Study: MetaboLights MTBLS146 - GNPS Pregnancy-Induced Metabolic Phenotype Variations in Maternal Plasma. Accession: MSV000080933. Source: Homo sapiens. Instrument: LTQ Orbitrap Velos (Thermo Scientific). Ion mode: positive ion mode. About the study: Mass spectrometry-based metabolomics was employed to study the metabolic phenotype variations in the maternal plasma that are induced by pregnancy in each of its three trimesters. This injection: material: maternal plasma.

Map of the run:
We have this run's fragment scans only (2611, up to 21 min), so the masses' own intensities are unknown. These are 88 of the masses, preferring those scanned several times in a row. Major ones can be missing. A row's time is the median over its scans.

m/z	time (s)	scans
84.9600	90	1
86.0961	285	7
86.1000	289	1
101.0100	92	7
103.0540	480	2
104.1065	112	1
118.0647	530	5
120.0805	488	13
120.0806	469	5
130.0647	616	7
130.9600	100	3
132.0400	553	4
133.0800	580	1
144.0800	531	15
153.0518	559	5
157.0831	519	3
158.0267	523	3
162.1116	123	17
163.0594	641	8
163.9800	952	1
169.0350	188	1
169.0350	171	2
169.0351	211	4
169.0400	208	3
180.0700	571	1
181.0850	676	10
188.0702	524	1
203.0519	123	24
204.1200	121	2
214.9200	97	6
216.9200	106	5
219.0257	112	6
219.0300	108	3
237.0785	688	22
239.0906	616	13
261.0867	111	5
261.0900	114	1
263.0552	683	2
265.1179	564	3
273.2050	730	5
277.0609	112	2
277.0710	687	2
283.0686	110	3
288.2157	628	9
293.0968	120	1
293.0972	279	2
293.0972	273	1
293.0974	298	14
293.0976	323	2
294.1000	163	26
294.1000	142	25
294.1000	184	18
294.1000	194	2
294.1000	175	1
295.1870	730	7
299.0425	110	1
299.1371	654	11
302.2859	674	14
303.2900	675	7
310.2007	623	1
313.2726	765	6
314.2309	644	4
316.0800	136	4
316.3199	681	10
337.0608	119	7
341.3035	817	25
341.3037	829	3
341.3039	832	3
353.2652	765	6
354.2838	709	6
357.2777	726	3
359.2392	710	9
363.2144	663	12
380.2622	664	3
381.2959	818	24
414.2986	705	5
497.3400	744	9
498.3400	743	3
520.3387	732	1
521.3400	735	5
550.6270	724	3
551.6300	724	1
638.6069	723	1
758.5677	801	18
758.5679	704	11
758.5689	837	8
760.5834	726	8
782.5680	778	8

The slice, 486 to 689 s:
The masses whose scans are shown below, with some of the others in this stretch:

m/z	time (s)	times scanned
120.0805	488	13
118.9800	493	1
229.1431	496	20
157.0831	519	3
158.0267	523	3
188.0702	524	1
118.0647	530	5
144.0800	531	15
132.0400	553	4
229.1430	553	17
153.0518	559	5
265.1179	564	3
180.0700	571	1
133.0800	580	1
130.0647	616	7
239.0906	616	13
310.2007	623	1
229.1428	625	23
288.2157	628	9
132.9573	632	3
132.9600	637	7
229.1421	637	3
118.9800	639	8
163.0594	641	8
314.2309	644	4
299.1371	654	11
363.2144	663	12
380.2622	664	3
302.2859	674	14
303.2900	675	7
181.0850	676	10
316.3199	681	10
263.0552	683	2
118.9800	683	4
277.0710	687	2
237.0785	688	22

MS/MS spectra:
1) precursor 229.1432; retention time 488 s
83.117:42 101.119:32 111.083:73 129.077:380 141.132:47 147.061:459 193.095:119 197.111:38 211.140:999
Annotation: Tentative composition C12H21O4+. A better scan would help confirm this. Much of the strong signal is not assigned to this ion.

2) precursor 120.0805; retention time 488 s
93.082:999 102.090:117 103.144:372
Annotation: Tentative composition C8H10N+. A better scan would help confirm this. Much of the strong signal is not assigned to this ion.

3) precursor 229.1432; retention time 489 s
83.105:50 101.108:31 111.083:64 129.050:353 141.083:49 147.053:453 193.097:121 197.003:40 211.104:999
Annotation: Composition C12H21O4+; not identified further. A better scan would help confirm this. Much of the strong signal is not assigned to this ion.

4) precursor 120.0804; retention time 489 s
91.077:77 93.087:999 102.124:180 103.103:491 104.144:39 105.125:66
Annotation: Tentative composition C8H10N+. A better scan would help confirm this. Much of the strong signal is not assigned to this ion.

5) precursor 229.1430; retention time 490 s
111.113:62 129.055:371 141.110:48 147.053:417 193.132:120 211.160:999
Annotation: Tentative composition C12H21O4+. A better scan would help confirm this. Much of the strong signal is not assigned to this ion.

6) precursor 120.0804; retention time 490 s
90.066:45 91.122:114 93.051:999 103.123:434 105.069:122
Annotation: Tentative composition C8H10N+. A better scan would help confirm this. Much of the strong signal is not assigned to this ion.

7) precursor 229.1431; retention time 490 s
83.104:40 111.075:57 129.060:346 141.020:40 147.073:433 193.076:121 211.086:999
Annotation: Tentative composition C12H21O4+. A better scan would help confirm this. Much of the strong signal is not assigned to this ion.

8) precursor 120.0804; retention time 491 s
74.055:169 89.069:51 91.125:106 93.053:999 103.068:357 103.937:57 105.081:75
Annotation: Tentative composition C8H10N+. A better scan would help confirm this. Much of the strong signal is not assigned to this ion.

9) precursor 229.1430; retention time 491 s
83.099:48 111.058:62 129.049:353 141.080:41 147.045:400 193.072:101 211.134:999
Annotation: Likely formula C12H20O4 ([M+H]+, ion C12H21O4+). A better scan would help confirm this. Estimated probability 0.72.
Peak assignments: 211.134 = C12H19O3+ (loss of H2O)

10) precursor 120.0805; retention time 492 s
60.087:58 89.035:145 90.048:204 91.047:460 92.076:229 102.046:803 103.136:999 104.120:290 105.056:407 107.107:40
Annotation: Tentative composition C8H10N+. A better scan would help confirm this. Much of the strong signal is not assigned to this ion.

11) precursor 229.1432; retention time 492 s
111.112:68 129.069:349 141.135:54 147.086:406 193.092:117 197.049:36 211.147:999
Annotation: Tentative composition C12H21O4+. A better scan would help confirm this. Much of the strong signal is not assigned to this ion.

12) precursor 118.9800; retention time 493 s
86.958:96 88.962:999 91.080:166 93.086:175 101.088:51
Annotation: Reads as inorganic or metal-containing ion. A better scan would help confirm this. Estimated probability 0.78.

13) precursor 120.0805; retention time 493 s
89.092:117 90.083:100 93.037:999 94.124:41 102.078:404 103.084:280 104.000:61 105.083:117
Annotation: Tentative composition C8H10N+. A better scan would help confirm this. Much of the strong signal is not assigned to this ion.

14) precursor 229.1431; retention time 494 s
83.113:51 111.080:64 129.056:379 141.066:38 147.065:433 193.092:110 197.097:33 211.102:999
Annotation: Composition C12H21O4+; not identified further. A better scan would help confirm this. Much of the strong signal is not assigned to this ion.

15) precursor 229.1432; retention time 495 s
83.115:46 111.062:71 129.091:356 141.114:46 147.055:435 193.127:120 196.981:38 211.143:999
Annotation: Tentative composition C12H21O4+. A better scan would help confirm this. Much of the strong signal is not assigned to this ion.

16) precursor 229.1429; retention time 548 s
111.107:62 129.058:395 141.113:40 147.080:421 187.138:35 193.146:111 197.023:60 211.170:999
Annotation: Tentative composition C12H21O4+. A better scan would help confirm this. Much of the strong signal is not assigned to this ion.

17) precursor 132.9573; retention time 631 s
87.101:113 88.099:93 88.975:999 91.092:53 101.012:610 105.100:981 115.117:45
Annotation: Reads as inorganic or metal-containing ion. A better scan would help confirm this. Estimated probability 0.71.

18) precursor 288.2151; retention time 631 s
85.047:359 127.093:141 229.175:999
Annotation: Tentative composition C15H30NO4+. A better scan would help confirm this. Much of the strong signal is not assigned to this ion.

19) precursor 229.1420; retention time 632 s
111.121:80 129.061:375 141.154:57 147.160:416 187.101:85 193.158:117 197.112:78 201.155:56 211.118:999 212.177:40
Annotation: Tentative composition C12H21O4+. A better scan would help confirm this. Much of the strong signal is not assigned to this ion.

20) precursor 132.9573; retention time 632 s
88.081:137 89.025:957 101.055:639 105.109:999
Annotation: Reads as inorganic or metal-containing ion. A better scan would help confirm this. Estimated probability 0.55.

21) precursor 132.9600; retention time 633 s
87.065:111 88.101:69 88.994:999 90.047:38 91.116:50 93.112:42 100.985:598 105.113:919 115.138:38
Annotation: Reads as inorganic or metal-containing ion. A better scan would help confirm this. Estimated probability 0.78.

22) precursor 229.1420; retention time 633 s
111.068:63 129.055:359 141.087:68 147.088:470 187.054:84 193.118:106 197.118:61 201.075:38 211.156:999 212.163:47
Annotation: Tentative composition C12H21O4+. A better scan would help confirm this. Much of the strong signal is not assigned to this ion.

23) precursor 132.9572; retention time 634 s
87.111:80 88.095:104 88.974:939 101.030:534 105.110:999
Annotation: Reads as inorganic or metal-containing ion. A better scan would help confirm this. Estimated probability 0.67.

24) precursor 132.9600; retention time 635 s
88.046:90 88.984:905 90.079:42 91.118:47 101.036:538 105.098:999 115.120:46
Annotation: Reads as inorganic or metal-containing ion. A better scan would help confirm this. Estimated probability 0.78.

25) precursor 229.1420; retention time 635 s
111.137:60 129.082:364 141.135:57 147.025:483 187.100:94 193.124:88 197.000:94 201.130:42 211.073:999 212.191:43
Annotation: Tentative composition C12H21O4+. A better scan would help confirm this. Much of the strong signal is not assigned to this ion.

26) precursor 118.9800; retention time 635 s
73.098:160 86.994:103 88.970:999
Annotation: Reads as inorganic or metal-containing ion. A better scan would help confirm this. Estimated probability 0.78.

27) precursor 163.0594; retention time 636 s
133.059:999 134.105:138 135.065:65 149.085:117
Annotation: Tentative composition C6H11O5+. A better scan would help confirm this. Much of the strong signal is not assigned to this ion.

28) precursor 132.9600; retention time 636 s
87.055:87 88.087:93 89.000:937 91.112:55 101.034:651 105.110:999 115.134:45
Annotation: Reads as inorganic or metal-containing ion. A better scan would help confirm this. Estimated probability 0.78.

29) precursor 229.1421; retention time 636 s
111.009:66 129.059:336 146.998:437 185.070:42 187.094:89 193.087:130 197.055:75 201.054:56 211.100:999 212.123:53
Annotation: Tentative composition C12H21O4+. A better scan would help confirm this. Much of the strong signal is not assigned to this ion.

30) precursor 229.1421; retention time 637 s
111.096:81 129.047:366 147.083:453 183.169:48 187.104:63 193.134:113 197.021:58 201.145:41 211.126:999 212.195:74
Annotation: Tentative composition C12H21O4+. A better scan would help confirm this. Much of the strong signal is not assigned to this ion.

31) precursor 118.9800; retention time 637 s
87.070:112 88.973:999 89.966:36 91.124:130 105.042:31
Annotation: Reads as inorganic or metal-containing ion. A better scan would help confirm this. Estimated probability 0.78.

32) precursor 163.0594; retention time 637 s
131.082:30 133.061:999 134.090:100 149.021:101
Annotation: Tentative composition C6H11O5+. A better scan would help confirm this. Much of the strong signal is not assigned to this ion.

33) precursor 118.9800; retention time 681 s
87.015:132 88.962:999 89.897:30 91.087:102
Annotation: Reads as inorganic or metal-containing ion. A better scan would help confirm this. Estimated probability 0.78.

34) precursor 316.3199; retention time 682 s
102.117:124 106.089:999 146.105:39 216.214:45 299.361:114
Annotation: Tentative composition C19H42NO2+. A better scan would help confirm this. Much of the strong signal is not assigned to this ion.

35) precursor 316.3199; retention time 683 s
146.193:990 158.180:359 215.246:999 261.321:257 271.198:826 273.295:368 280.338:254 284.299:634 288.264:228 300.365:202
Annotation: Tentative composition C19H42NO2+. A better scan would help confirm this. Much of the strong signal is not assigned to this ion.

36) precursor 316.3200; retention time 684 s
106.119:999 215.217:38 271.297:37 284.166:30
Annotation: Tentative composition C19H42NO2+. A better scan would help confirm this. Much of the strong signal is not assigned to this ion.

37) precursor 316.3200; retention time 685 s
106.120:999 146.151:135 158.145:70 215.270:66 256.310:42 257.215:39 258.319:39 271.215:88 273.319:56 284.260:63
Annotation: Tentative composition C19H42NO2+. A better scan would help confirm this. Much of the strong signal is not assigned to this ion.

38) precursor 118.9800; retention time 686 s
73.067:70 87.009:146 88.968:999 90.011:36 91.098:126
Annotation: Reads as inorganic or metal-containing ion. A better scan would help confirm this. Estimated probability 0.78.

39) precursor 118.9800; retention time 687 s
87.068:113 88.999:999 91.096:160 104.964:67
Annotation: Reads as inorganic or metal-containing ion. A better scan would help confirm this. Estimated probability 0.78.

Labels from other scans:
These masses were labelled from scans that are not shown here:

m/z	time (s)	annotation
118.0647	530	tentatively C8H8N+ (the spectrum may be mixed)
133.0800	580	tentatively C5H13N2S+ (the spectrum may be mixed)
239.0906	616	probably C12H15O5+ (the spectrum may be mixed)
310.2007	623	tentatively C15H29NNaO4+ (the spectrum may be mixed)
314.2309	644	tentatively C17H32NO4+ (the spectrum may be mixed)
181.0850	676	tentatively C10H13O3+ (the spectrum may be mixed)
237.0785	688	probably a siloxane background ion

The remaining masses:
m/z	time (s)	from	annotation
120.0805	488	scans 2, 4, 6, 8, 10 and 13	tentatively C8H10N+ (the spectrum may be mixed)
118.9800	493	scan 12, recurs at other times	probably an inorganic or metal-containing ion (perhaps background, or a peak's tail)
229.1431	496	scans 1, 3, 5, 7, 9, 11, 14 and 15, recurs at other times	probably C12H20O4 [M+H]+ (perhaps background, or a peak's tail)
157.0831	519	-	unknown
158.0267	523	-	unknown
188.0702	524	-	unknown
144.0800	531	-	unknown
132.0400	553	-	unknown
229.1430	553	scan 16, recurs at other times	tentatively C12H21O4+ (the spectrum may be mixed) (perhaps background, or a peak's tail)
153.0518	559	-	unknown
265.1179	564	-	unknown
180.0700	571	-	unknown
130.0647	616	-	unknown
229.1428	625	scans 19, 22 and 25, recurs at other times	tentatively C12H21O4+ (the spectrum may be mixed) (perhaps background, or a peak's tail)
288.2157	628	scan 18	tentatively C15H30NO4+ (the spectrum may be mixed)
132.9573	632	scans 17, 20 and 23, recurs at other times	probably an inorganic or metal-containing ion (perhaps background, or a peak's tail)
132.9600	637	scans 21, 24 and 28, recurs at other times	probably an inorganic or metal-containing ion (perhaps background, or a peak's tail)
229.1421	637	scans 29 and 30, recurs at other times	tentatively C12H21O4+ (the spectrum may be mixed) (perhaps background, or a peak's tail)
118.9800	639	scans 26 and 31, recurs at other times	probably an inorganic or metal-containing ion (perhaps background, or a peak's tail)
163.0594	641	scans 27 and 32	tentatively C6H11O5+ (the spectrum may be mixed)
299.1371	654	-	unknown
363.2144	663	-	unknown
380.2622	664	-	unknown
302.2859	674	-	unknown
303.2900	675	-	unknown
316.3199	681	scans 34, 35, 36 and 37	tentatively C19H42NO2+ (the spectrum may be mixed)
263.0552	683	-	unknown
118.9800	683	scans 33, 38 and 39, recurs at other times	probably an inorganic or metal-containing ion (perhaps background, or a peak's tail)
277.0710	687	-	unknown